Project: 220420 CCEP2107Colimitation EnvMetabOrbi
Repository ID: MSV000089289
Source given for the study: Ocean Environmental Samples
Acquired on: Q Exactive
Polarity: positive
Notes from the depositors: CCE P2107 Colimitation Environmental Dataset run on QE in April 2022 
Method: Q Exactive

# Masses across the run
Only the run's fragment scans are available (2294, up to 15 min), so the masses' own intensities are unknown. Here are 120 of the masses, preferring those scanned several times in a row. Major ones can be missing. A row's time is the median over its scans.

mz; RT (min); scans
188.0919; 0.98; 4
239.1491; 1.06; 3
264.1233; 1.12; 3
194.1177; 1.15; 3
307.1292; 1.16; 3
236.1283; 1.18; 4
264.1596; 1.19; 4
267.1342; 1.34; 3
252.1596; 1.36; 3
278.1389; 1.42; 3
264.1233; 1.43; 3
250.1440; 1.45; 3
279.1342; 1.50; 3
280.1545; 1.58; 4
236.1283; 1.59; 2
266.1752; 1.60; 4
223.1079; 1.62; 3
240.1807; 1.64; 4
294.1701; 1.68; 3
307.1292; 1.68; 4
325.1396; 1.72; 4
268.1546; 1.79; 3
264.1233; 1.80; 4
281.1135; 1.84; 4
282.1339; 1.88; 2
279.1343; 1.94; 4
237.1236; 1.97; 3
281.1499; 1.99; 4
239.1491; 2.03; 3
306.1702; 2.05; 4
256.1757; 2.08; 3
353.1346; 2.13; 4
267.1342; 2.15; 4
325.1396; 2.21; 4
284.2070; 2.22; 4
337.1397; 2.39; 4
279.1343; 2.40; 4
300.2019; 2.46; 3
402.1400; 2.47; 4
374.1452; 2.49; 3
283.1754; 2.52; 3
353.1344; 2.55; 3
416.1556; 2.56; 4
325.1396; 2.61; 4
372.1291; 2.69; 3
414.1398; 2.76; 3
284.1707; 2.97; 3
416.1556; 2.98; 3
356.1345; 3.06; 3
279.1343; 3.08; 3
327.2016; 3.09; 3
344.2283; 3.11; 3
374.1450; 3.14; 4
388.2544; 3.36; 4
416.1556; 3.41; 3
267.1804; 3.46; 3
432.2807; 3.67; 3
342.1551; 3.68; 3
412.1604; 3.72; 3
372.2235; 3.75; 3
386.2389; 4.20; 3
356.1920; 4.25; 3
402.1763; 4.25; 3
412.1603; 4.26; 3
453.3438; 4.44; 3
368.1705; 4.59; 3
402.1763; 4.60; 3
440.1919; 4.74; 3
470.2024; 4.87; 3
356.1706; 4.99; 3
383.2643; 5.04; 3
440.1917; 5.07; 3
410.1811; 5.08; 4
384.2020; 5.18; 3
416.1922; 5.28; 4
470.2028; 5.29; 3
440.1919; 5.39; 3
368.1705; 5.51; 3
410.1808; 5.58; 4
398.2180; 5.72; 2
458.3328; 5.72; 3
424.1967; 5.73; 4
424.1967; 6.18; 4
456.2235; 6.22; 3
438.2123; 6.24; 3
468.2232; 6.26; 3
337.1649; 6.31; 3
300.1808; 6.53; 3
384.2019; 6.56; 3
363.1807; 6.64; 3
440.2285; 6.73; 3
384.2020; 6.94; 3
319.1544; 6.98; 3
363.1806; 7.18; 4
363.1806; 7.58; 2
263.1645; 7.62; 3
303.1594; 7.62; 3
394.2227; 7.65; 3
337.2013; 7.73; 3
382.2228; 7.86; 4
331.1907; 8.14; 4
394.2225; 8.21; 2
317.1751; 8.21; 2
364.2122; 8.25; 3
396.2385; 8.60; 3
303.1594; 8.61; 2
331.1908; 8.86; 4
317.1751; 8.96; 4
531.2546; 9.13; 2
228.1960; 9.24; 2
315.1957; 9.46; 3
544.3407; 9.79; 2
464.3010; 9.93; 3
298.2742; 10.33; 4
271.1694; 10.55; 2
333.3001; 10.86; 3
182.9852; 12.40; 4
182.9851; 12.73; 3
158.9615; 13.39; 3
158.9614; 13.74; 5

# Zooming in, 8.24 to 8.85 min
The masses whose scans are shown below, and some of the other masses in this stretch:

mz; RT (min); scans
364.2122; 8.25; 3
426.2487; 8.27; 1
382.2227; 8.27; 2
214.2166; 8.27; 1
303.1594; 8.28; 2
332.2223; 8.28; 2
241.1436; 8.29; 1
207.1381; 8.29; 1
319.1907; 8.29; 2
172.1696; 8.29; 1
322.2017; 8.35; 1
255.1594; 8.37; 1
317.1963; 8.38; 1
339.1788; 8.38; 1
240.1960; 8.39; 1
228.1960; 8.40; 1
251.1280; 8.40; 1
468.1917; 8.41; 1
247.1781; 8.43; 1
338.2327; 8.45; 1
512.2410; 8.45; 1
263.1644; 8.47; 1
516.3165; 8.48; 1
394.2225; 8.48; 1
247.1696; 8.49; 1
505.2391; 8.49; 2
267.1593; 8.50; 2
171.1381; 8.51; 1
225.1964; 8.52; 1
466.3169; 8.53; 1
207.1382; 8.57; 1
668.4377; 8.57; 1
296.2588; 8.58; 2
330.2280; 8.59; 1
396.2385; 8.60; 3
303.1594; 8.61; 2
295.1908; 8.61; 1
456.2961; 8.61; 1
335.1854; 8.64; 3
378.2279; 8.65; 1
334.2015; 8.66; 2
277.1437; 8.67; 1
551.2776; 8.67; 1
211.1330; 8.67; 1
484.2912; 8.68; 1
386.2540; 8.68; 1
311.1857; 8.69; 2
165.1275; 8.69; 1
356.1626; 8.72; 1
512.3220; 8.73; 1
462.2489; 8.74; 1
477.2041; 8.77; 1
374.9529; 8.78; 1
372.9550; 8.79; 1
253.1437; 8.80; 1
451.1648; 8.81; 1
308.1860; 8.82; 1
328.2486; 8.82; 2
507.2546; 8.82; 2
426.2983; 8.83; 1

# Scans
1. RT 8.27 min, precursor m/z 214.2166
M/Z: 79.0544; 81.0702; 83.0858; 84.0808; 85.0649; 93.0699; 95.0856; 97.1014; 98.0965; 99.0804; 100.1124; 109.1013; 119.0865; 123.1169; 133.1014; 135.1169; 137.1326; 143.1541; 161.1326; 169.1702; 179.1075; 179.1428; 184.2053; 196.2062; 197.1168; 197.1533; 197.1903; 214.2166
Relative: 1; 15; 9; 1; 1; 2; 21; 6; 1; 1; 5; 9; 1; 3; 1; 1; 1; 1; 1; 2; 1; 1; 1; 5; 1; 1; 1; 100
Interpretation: Likely formula C13H27NO ([M+H]+, ion C13H28NO+).
Peak formulas, by exact mass: 79.0544: C6H7+; 81.0702: C6H9+; 83.0858: C6H11+ (C7H17NO lost); 84.0808: C5H10N+ (C8H18O lost); 85.0649: C5H9O+ (C8H19N lost); 93.0699: C7H9+; 95.0856: C7H11+; 97.1014: C7H13+ (C6H15NO lost); 98.0965: C6H12N+ (C7H16O lost); 99.0804: C6H11O+ (C7H17N lost); 100.1124: C6H14N+ (C7H14O lost); 109.1013: C8H13+; 137.1326: C10H17+; 196.2062: C13H26N+ (H2O lost); 197.1903: C13H25O+ (NH3 lost); 214.2166: precursor
Ranked candidates for C13H27NO [M+H]+: 2-aminotridec-4-en-1-ol, CCCCCCCCC=CCC(N)CO, p=0.23; 13-aminotridecan-2-one, CC(=O)CCCCCCCCCCCN, p=0.13; 11-(oxiran-2-yl)undecan-1-amine, NCCCCCCCCCCCC1CO1, p=0.08; something else, p=0.56

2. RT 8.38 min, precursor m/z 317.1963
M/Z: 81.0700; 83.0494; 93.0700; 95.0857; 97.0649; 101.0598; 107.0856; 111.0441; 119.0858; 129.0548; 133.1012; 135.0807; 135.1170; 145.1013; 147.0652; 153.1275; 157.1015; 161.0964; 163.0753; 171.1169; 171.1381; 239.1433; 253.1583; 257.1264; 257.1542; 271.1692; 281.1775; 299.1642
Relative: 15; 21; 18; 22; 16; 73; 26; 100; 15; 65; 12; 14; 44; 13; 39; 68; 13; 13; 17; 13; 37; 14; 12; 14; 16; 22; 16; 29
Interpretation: Likely formula C16H28O6 ([M+H]+, ion C16H29O6+).
Peak formulas, by exact mass: 81.0700: C6H9+; 83.0494: C5H7O+; 93.0700: C7H9+; 95.0857: C7H11+; 97.0649: C6H9O+; 101.0598: C5H9O2+; 107.0856: C8H11+; 111.0441: C6H7O2+; 119.0858: C9H11+; 129.0548: C6H9O3+ (C10H20O3 lost); 133.1012: C10H13+; 135.0807: C9H11O+; 135.1170: C10H15+ (C6H14O6 lost); 145.1013: C11H13+; 147.0652: C6H11O4+ (C10H18O2 lost); 153.1275: C10H17O+ (C6H12O5 lost); 157.1015: C12H13+; 161.0964: C11H13O+; 163.0753: C10H11O2+; 171.1169: C13H15+; 171.1381: C10H19O2+ (C6H10O4 lost)

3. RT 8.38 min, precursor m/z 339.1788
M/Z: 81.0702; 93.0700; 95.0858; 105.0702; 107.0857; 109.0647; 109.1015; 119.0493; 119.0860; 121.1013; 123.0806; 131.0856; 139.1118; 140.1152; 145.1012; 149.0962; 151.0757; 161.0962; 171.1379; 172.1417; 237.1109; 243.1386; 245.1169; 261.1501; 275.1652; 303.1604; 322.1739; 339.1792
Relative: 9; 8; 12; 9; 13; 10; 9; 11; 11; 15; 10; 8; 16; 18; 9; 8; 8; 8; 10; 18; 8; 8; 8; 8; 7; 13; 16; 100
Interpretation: Appears at about the same time as scan 2, and together they fit one molecule, C16H28O6, as [M+H]+ there and [M+Na]+ here. So this ion is probably C16H28NaO6+.
Peak formulas, by exact mass: 81.0702: C6H9+; 93.0700: C7H9+; 95.0858: C7H11+; 105.0702: C8H9+; 107.0857: C8H11+; 109.0647: C7H9O+; 109.1015: C8H13+; 119.0493: C8H7O+; 119.0860: C9H11+; 121.1013: C9H13+; 123.0806: C8H11O+; 131.0856: C10H11+; 139.1118: C9H15O+; 145.1012: C11H13+; 149.0962: C10H13O+; 151.0757: C9H11O2+; 161.0962: C11H13O+; 171.1379: C10H19O2+ (C6H9NaO4 lost); 237.1109: C11H18NaO4+ (C5H10O2 lost); 243.1386: C16H19O2+; 339.1792: precursor

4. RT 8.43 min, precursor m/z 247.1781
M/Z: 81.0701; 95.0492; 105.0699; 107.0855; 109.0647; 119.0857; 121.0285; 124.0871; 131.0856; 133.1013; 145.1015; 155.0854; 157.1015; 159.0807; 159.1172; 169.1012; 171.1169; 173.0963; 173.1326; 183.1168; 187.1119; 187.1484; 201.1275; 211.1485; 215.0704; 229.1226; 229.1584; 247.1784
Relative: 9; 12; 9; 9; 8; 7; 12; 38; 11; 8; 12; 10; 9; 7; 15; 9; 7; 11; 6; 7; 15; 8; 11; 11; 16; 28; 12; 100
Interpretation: Composition C13H24N2NaO+; not identified further. Another ion of the same compound would help confirm this.

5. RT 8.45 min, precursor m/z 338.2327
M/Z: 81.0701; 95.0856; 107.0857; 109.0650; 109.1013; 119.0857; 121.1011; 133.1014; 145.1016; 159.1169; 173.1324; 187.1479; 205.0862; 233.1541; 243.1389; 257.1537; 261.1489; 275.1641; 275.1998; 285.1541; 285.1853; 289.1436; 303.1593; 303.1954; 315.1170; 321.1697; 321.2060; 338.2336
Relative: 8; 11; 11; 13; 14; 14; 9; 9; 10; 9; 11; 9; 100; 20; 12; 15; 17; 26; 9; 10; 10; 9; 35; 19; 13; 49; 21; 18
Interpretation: Likely formula C19H28O4 ([M+NH4]+, ion C19H32NO4+).
Peak formulas, by exact mass: 81.0701: C6H9+; 95.0856: C7H11+; 107.0857: C8H11+; 109.0650: C7H9O+; 109.1013: C8H13+; 119.0857: C9H11+; 121.1011: C9H13+; 133.1014: C10H13+; 145.1016: C11H13+ (C8H19NO4 lost); 159.1169: C12H15+ (C7H17NO4 lost); 173.1324: C13H17+ (C6H15NO4 lost); 187.1479: C14H19+ (C5H13NO4 lost); 233.1541: C15H21O2+ (C4H11NO2 lost); 243.1389: C16H19O2+; 257.1537: C17H21O2+; 261.1489: C16H21O3+; 275.1641: C17H23O3+; 285.1853: C19H25O2+ (2 H2O + NH3 lost); 303.1954: C19H27O3+ (H2O + NH3 lost); 321.2060: C19H29O4+ (NH3 lost); 338.2336: precursor

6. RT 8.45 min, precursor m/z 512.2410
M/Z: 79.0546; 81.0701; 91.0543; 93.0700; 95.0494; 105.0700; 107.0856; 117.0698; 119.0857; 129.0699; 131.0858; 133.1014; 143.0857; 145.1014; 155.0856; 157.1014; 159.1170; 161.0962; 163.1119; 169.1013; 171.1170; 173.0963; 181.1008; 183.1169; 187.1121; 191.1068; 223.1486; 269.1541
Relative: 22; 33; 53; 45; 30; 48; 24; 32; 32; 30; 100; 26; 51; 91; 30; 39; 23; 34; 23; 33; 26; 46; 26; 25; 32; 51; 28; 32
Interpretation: Ranked ion formulas (unconfirmed): C25H39NO8P+, score 0.72. Top candidate: [M+H]+ of C25H38NO8P. Assuming C25H39NO8P+: peaks explained: 269.1541 C18H21O2+, 223.1486 C17H19+, 191.1068 C12H15O2+, 187.1121 C13H15O+, 183.1169 C14H15+, 181.1008 C14H13+, 173.0963 C12H13O+, 171.1170 C13H15+, 169.1013 C13H13+, 163.1119 C11H15O+, 161.0962 C11H13O+, 159.1170 C12H15+, 157.1014 C12H13+, 155.0856 C12H11+, 145.1014 C11H13+, 143.0857 C11H11+, 133.1014 C10H13+, 131.0858 C10H11+, 129.0699 C10H9+, 119.0857 C9H11+, 117.0698 C9H9+, 107.0856 C8H11+, 105.0700 C8H9+, 95.0494 C6H7O+, 93.0700 C7H9+, 91.0543 C7H7+, 81.0701 C6H9+, 79.0546 C6H7+. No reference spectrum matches.

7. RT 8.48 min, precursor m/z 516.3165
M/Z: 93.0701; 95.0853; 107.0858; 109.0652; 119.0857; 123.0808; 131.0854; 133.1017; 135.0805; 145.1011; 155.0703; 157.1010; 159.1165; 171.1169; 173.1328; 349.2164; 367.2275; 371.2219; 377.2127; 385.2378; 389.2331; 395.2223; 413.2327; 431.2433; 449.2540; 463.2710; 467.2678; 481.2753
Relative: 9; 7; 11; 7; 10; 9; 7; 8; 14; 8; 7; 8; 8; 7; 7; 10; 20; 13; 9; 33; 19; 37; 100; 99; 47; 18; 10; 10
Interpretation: Likely formula C26H42O9 ([M+NH4]+, ion C26H46NO9+).
Peak formulas, by exact mass: 93.0701: C7H9+; 95.0853: C7H11+; 107.0858: C8H11+; 109.0652: C7H9O+; 119.0857: C9H11+; 123.0808: C8H11O+; 131.0854: C10H11+; 133.1017: C10H13+; 135.0805: C9H11O+; 145.1011: C11H13+; 155.0703: C8H11O3+; 157.1010: C12H13+; 159.1165: C12H15+; 171.1169: C13H15+; 173.1328: C13H17+; 367.2275: C24H31O3+; 371.2219: C23H31O4+; 385.2378: C24H33O4+; 389.2331: C23H33O5+; 413.2327: C25H33O5+; 431.2433: C25H35O6+; 449.2540: C25H37O7+

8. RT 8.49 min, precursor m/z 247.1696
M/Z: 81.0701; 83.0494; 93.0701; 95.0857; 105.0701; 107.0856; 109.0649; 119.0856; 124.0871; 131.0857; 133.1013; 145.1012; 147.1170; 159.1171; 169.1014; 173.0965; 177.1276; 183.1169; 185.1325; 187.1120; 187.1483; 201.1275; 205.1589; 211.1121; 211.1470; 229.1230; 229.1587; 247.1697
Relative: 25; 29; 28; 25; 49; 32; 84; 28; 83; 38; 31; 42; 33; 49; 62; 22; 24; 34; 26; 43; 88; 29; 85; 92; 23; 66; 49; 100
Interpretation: Composition C16H23O2+; not identified further.
Peak formulas, by exact mass: 81.0701: C6H9+ (C10H14O2 lost); 83.0494: C5H7O+ (C11H16O lost); 93.0701: C7H9+ (C9H14O2 lost); 95.0857: C7H11+ (C9H12O2 lost); 105.0701: C8H9+ (C8H14O2 lost); 107.0856: C8H11+ (C8H12O2 lost); 109.0649: C7H9O+ (C9H14O lost); 119.0856: C9H11+ (C7H12O2 lost); 131.0857: C10H11+ (C6H12O2 lost); 133.1013: C10H13+ (C6H10O2 lost); 145.1012: C11H13+ (C5H10O2 lost); 147.1170: C11H15+ (C5H8O2 lost); 159.1171: C12H15+ (C4H8O2 lost); 169.1014: C13H13+; 173.0965: C12H13O+ (C4H10O lost); 177.1276: C12H17O+ (C4H6O lost); 183.1169: C14H15+; 185.1325: C14H17+ (C2H6O2 lost); 187.1120: C13H15O+ (C3H8O lost); 187.1483: C14H19+ (C2H4O2 lost); 201.1275: C14H17O+ (C2H6O lost); 205.1589: C14H21O+ (C2H2O lost); 229.1587: C16H21O+ (H2O lost); 247.1697: precursor

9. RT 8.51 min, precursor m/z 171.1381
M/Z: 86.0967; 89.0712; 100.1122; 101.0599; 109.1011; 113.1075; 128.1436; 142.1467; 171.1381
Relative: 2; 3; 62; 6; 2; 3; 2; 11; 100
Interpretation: Likely formula C10H18O2 ([M+H]+, ion C10H19O2+).

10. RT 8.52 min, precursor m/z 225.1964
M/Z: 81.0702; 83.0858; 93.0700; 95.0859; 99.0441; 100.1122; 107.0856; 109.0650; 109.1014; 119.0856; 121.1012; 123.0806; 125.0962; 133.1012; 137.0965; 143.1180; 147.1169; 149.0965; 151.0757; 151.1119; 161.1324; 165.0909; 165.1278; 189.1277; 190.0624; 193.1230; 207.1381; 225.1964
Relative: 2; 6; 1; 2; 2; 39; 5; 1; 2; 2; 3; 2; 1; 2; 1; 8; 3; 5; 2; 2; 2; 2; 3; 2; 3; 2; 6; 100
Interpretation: [M+H]+ of C13H24N2O, probably Dicyclohexylurea, O=C(NC1CCCCC1)NC1CCCCC1.
Peak formulas, by exact mass: 81.0702: C6H9+ (C7H16N2O lost); 83.0858: C6H11+ from *C1CCCCC1; 95.0859: C7H11+ (C6H14N2O lost); 100.1122: C6H14N+ from *NC1CCCCC1; 107.0856: C8H11+ (C5H14N2O lost); 109.1014: C8H13+ (C5H12N2O lost); 119.0856: C9H11+; 121.1012: C9H13+ (C4H12N2O lost); 133.1012: C10H13+; 143.1180: C7H15N2O+ from *NC(=O)NC1CCCCC1; 147.1169: C11H15+; 151.1119: C10H15O+ (C3H10N2 lost); 161.1324: C12H17+; 165.1278: C11H17O+ (C2H8N2 lost); 225.1964: precursor
Ranked candidates for C13H24N2O [M+H]+: Dicyclohexylurea, O=C(NC1CCCCC1)NC1CCCCC1, p=0.71; something else, p=0.29

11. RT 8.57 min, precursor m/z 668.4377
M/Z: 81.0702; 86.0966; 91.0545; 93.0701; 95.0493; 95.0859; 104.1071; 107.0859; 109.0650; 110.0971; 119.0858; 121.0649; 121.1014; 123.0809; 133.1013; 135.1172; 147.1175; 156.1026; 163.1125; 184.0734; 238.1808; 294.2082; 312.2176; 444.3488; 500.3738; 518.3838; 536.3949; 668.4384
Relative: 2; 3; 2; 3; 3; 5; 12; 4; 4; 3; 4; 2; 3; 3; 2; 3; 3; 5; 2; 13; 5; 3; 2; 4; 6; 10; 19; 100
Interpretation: Precursor loses C5H8O4 to 536.3949. Low-mass fragments fit 156.1026 C8H14NO2+, 135.1172 C10H15+, 133.1013 C10H13+, 123.0809 C8H11O+, 121.1014 C9H13+, 121.0649 C8H9O+, 119.0858 C9H11+, 109.0650 C7H9O+, 107.0859 C8H11+, 104.1071 C5H14NO+, 95.0859 C7H11+, 95.0493 C6H7O+, 93.0701 C7H9+, 91.0545 C7H7+, 86.0966 C5H12N+, 81.0702 C6H9+. Possible markers: 104.1071 (choline). Formula: undetermined. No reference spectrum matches.

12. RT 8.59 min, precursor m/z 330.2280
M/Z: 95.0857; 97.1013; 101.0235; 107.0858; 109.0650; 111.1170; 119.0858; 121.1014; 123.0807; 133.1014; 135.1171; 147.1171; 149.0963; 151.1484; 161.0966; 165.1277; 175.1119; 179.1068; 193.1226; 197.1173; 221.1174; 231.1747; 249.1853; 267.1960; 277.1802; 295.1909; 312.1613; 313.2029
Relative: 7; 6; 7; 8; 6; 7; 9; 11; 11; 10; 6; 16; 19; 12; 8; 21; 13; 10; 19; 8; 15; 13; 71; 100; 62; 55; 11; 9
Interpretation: Likely formula C17H28O5 ([M+NH4]+, ion C17H32NO5+).
Peak formulas, by exact mass: 95.0857: C7H11+; 97.1013: C7H13+; 101.0235: C4H5O3+; 107.0858: C8H11+; 109.0650: C7H9O+; 111.1170: C8H15+; 119.0858: C9H11+; 121.1014: C9H13+; 123.0807: C8H11O+; 133.1014: C10H13+; 135.1171: C10H15+ (C7H17NO5 lost); 147.1171: C11H15+; 149.0963: C10H13O+; 151.1484: C11H19+ (C6H13NO5 lost); 161.0966: C11H13O+; 165.1277: C11H17O+ (C6H15NO4 lost); 175.1119: C12H15O+; 179.1068: C11H15O2+; 197.1173: C11H17O3+ (C6H15NO2 lost); 231.1747: C16H23O+; 249.1853: C16H25O2+; 267.1960: C16H27O3+ (CH5NO2 lost); 277.1802: C17H25O3+ (2 H2O + NH3 lost); 295.1909: C17H27O4+ (H2O + NH3 lost)

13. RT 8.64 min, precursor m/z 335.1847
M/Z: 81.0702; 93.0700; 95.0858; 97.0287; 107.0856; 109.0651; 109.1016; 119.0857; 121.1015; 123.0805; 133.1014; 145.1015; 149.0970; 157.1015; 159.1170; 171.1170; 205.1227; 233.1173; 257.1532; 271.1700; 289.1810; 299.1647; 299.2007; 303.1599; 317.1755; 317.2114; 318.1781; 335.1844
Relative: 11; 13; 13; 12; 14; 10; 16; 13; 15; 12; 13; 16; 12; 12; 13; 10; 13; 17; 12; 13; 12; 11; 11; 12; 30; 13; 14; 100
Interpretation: Likely formula C19H26O5 ([M+H]+, ion C19H27O5+). This scan alone may not settle the call.
Peak formulas, by exact mass: 81.0702: C6H9+; 93.0700: C7H9+; 95.0858: C7H11+; 97.0287: C5H5O2+; 107.0856: C8H11+; 109.0651: C7H9O+; 109.1016: C8H13+; 119.0857: C9H11+; 121.1015: C9H13+; 123.0805: C8H11O+; 133.1014: C10H13+; 145.1015: C11H13+ (C8H14O5 lost); 149.0970: C10H13O+ (C9H14O4 lost); 157.1015: C12H13+ (C7H14O5 lost); 159.1170: C12H15+ (C7H12O5 lost); 171.1170: C13H15+ (C6H12O5 lost); 205.1227: C13H17O2+ (C6H10O3 lost); 233.1173: C14H17O3+ (C5H10O2 lost); 257.1532: C17H21O2+ (C2H6O3 lost); 271.1700: C18H23O2+ (CH2O2 + H2O lost); 289.1810: C18H25O3+ (CH2O2 lost); 299.1647: C19H23O3+ (2 H2O lost); 303.1599: C18H23O4+ (CH4O lost); 317.1755: C19H25O4+ (H2O lost); 335.1844: precursor

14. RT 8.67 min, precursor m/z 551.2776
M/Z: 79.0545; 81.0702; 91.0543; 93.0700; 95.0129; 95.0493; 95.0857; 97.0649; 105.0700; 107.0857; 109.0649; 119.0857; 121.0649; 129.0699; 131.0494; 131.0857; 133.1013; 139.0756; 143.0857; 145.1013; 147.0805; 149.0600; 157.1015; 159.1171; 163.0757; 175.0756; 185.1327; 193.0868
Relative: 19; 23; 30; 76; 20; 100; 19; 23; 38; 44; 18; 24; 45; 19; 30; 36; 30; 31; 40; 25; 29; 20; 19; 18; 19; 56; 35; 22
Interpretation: Low-mass fragments fit 159.1171 C12H15+, 157.1015 C12H13+, 145.1013 C11H13+, 143.0857 C11H11+, 139.0756 C8H11O2+, 133.1013 C10H13+, 131.0857 C10H11+, 129.0699 C10H9+, 121.0649 C8H9O+, 119.0857 C9H11+, 109.0649 C7H9O+, 107.0857 C8H11+, 105.0700 C8H9+, 97.0649 C6H9O+, 95.0857 C7H11+, 95.0493 C6H7O+, 95.0129 C5H3O2+, 93.0700 C7H9+, 91.0543 C7H7+, 81.0702 C6H9+, 79.0545 C6H7+. Possible markers: 91.0543 (benzyl or tropylium). Formula: undetermined. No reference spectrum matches. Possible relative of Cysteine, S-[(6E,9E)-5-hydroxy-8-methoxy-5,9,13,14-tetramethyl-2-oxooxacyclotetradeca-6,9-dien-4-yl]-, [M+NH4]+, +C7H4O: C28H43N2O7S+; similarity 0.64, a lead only.

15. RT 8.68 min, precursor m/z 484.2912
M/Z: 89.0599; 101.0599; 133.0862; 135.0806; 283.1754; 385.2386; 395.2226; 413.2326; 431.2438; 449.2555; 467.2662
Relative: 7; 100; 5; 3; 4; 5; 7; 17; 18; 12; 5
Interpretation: Likely formula C25H38O8 ([M+NH4]+, ion C25H42NO8+).
Peak formulas, by exact mass: 89.0599: C4H9O2+; 101.0599: C5H9O2+; 133.0862: C6H13O3+; 283.1754: C12H27O7+; 385.2386: C24H33O4+; 395.2226: C25H31O4+; 413.2326: C25H33O5+; 431.2438: C25H35O6+ (2 H2O + NH3 lost)

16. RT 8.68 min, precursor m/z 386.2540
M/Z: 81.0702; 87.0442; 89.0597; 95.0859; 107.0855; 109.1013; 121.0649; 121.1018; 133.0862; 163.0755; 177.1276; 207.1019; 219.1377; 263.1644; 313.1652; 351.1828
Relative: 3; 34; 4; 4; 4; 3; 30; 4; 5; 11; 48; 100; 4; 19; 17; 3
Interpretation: [M+NH4]+ of C20H32O6, probably Cc1cc(CCC(=O)OCCOCCOCCO)cc(C(C)(C)C)c1O. Class: Benzene and substituted derivatives.
Peak formulas, by exact mass: 87.0442: C4H7O2+; 107.0855: C8H11+; 121.0649: C8H9O+; 133.0862: C6H13O3+ from *CCOCCOCCO; 163.0755: C10H11O2+; 177.1276: C12H17O+ from *Cc1cc(C)c(O)c(C(C)(C)C)c1; 207.1019: C12H15O3+; 313.1652: C16H25O6+ from *c1cc(CCC(=O)OCCOCCOCCO)cc(C)c1O
Ranked candidates for C20H32O6 [M+NH4]+: Cc1cc(CCC(=O)OCCOCCOCCO)cc(C(C)(C)C)c1O, p=0.78; something else, p=0.22

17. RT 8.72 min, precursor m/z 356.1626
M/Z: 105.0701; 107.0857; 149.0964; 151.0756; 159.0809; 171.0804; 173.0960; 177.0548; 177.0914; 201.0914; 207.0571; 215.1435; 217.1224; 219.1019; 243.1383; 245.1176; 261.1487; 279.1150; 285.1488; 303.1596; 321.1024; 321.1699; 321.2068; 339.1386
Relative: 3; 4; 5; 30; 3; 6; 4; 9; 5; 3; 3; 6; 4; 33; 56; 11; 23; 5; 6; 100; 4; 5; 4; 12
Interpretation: Ion formula probably C18H27ClNO4+.
Peak formulas, by exact mass: 149.0964: C10H13O+; 151.0756: C9H11O2+; 171.0804: C12H11O+; 177.0548: C10H9O3+ (C8H18ClNO lost); 177.0914: C11H13O2+ (C7H14ClNO2 lost); 215.1435: C15H19O+ (C3H8ClNO3 lost); 217.1224: C14H17O2+ (C4H10ClNO2 lost); 219.1019: C13H15O3+ (C5H12ClNO lost); 243.1383: C16H19O2+; 245.1176: C15H17O3+; 261.1487: C16H21O3+ (C2H6ClNO lost); 279.1150: C16H20ClO2+ (C2H7NO2 lost)

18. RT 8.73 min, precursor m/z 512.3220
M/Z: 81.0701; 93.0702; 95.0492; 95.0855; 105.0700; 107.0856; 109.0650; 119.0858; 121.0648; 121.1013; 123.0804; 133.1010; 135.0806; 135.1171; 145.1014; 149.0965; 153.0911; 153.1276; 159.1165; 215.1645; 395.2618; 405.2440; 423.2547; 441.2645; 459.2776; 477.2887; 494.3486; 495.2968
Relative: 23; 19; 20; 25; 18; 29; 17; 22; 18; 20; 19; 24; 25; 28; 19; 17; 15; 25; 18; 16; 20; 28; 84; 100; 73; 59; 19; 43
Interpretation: Likely formula C27H42O8 ([M+NH4]+, ion C27H46NO8+).
Peak formulas, by exact mass: 81.0701: C6H9+; 93.0702: C7H9+; 95.0492: C6H7O+; 95.0855: C7H11+; 105.0700: C8H9+; 107.0856: C8H11+; 109.0650: C7H9O+; 119.0858: C9H11+; 121.0648: C8H9O+; 121.1013: C9H13+; 123.0804: C8H11O+; 133.1010: C10H13+; 135.0806: C9H11O+; 135.1171: C10H15+; 145.1014: C11H13+; 149.0965: C10H13O+; 153.0911: C9H13O2+; 153.1276: C10H17O+; 159.1165: C12H15+; 215.1645: C12H23O3+; 423.2547: C27H35O4+; 441.2645: C27H37O5+; 495.2968: C27H43O8+ (NH3 lost)

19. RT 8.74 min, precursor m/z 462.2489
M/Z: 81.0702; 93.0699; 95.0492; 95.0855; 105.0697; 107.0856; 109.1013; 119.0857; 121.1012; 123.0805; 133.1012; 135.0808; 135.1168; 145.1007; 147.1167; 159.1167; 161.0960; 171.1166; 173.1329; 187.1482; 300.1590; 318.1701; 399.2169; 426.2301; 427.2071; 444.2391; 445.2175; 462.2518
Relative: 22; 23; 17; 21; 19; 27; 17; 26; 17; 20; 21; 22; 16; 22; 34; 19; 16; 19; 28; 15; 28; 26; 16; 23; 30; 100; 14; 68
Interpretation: Composition C25H36NO7+; not identified further.
Peak formulas, by exact mass: 81.0702: C6H9+; 93.0699: C7H9+; 95.0492: C6H7O+; 95.0855: C7H11+; 105.0697: C8H9+; 107.0856: C8H11+; 109.1013: C8H13+; 119.0857: C9H11+; 121.1012: C9H13+; 123.0805: C8H11O+; 133.1012: C10H13+; 135.0808: C9H11O+; 135.1168: C10H15+; 145.1007: C11H13+; 147.1167: C11H15+; 159.1167: C12H15+; 161.0960: C11H13O+; 171.1166: C13H15+; 173.1329: C13H17+; 187.1482: C14H19+; 300.1590: C18H22NO3+ (C7H14O4 lost); 318.1701: C18H24NO4+ (C7H12O3 lost); 399.2169: C24H31O5+ (CH5NO2 lost); 444.2391: C25H34NO6+ (H2O lost); 462.2518: precursor

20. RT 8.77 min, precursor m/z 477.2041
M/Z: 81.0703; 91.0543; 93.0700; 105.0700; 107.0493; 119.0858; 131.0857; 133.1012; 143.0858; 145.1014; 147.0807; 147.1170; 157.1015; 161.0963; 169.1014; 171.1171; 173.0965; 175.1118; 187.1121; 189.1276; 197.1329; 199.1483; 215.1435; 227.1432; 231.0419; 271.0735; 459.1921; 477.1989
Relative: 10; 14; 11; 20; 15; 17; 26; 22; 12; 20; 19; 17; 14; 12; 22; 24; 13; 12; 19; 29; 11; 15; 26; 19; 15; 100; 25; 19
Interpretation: Ranked ion formulas (unconfirmed): C25H34O7P+, score 0.86. Top candidate: [M+H]+ of C25H33O7P. Assuming C25H34O7P+: assigned ions: 271.0735 C12H16O5P+, 231.0419 C9H12O5P+, 227.1432 C16H19O+, 215.1435 C15H19O+, 199.1483 C15H19+, 197.1329 C15H17+, 189.1276 C13H17O+, 187.1121 C13H15O+, 175.1118 C12H15O+, 173.0965 C12H13O+, 171.1171 C13H15+, 169.1014 C13H13+, 161.0963 C11H13O+, 157.1015 C12H13+, 147.1170 C11H15+, 147.0807 C10H11O+, 145.1014 C11H13+, 143.0858 C11H11+, 133.1012 C10H13+, 131.0857 C10H11+, 119.0858 C9H11+, 107.0493 C7H7O+, 105.0700 C8H9+, 93.0700 C7H9+, 91.0543 C7H7+, 81.0703 C6H9+. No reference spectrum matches.

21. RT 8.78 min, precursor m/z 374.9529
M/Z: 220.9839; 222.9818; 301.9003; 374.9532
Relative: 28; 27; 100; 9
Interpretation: Ranked ion formulas (unconfirmed): C16H9BrClN2O2+, score 0.53. Top candidate: [M+H]+ of C16H8BrClN2O2. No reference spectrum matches.

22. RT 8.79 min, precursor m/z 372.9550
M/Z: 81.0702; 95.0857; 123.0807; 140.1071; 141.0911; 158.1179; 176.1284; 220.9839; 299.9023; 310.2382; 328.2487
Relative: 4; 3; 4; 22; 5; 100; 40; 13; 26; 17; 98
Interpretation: Ion formula probably C13H15Br2N2O+. Some main peaks are unassigned, so the spectrum may be mixed.

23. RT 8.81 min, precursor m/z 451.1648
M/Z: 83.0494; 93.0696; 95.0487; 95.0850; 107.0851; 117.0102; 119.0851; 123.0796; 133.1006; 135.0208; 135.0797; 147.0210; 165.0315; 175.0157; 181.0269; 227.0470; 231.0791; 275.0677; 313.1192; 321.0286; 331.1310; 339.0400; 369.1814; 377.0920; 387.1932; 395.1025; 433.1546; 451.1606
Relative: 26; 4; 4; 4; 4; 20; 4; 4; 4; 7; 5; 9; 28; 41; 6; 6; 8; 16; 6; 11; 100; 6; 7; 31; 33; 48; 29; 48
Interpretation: Ion formula probably C19H33O8P2+.
Peak formulas, by exact mass: 83.0494: C5H7O+; 93.0696: C7H9+; 95.0487: C6H7O+; 95.0850: C7H11+; 107.0851: C8H11+; 133.1006: C10H13+; 135.0208: C4H8O3P+; 135.0797: C9H11O+; 147.0210: C5H8O3P+; 165.0315: C5H10O4P+; 175.0157: C6H8O4P+; 181.0269: C5H10O5P+; 227.0470: C10H12O4P+; 231.0791: C10H16O4P+; 321.0286: C11H15O7P2+ (C8H18O lost); 339.0400: C11H17O8P2+ (C8H16 lost); 377.0920: C15H23O7P2+ (C4H10O lost); 395.1025: C15H25O8P2+ (C4H8 lost); 433.1546: C19H31O7P2+ (H2O lost); 451.1606: precursor

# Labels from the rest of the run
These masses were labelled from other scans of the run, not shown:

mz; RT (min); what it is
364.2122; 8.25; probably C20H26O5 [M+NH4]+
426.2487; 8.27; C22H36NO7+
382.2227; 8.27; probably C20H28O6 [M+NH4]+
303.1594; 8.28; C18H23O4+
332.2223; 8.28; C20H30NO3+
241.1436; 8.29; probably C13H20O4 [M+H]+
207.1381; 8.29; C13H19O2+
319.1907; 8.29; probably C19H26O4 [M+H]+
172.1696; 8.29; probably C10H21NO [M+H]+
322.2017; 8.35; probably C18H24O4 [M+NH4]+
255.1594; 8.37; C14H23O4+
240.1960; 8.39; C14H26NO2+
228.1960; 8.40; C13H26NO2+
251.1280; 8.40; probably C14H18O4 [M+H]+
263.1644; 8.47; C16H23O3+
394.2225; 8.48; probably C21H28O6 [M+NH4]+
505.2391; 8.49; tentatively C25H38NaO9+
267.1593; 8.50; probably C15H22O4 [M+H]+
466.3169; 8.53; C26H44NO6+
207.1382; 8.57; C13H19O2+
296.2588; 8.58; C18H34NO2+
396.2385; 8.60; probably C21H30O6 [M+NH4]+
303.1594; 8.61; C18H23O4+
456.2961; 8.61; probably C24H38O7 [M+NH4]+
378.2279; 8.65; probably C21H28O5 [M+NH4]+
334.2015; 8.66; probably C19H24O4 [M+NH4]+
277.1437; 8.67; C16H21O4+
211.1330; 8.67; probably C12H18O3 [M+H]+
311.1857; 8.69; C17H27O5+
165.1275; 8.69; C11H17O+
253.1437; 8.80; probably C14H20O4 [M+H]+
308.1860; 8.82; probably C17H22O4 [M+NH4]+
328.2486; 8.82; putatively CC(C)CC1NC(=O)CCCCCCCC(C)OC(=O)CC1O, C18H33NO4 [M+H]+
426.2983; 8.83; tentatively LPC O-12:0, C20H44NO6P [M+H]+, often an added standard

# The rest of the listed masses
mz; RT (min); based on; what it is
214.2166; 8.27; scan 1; probably C13H27NO [M+H]+
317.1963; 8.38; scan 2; probably C16H28O6 [M+H]+
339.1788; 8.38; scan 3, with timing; probably [M+Na]+ of the molecule that gives 317.1963 (C16H28O6)
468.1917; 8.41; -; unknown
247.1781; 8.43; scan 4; probably C13H24N2NaO+
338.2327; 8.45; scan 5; probably C19H28O4 [M+NH4]+
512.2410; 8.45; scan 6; unknown
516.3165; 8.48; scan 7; probably C26H42O9 [M+NH4]+
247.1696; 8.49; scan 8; C16H23O2+
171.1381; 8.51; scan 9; probably C10H18O2 [M+H]+
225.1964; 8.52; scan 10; likely Dicyclohexylurea, C13H24N2O [M+H]+, usually a lab contaminant
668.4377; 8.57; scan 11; unknown
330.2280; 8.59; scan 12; probably C17H28O5 [M+NH4]+
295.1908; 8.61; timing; probably [M+H-H2O]+ of the molecule that gives 330.2280 (C17H28O5)
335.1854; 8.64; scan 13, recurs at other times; probably C19H26O5 [M+H]+ (perhaps background, or a peak's tail)
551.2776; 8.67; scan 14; unknown
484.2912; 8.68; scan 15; probably C25H38O8 [M+NH4]+
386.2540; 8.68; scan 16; likely Cc1cc(CCC(=O)OCCOCCOCCO)cc(C(C)(C)C)c1O, C20H32O6 [M+NH4]+, usually a lab contaminant
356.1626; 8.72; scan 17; tentatively C18H27ClNO4+
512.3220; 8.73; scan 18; probably C27H42O8 [M+NH4]+
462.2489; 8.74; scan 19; C25H36NO7+
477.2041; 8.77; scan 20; unknown
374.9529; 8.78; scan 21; unknown
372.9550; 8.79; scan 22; tentatively C13H15Br2N2O+ (the spectrum may be mixed)
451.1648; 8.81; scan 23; tentatively C19H33O8P2+
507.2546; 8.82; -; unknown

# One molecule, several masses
- At 8.38 min, 2 masses probably come from one molecule, C16H28O6: 317.1963 [M+H]+ and 339.1788 [M+Na]+.
- At 8.59 min, 2 masses probably come from one molecule, C17H28O5: 330.2280 [M+NH4]+ and 295.1908 [M+H-H2O]+.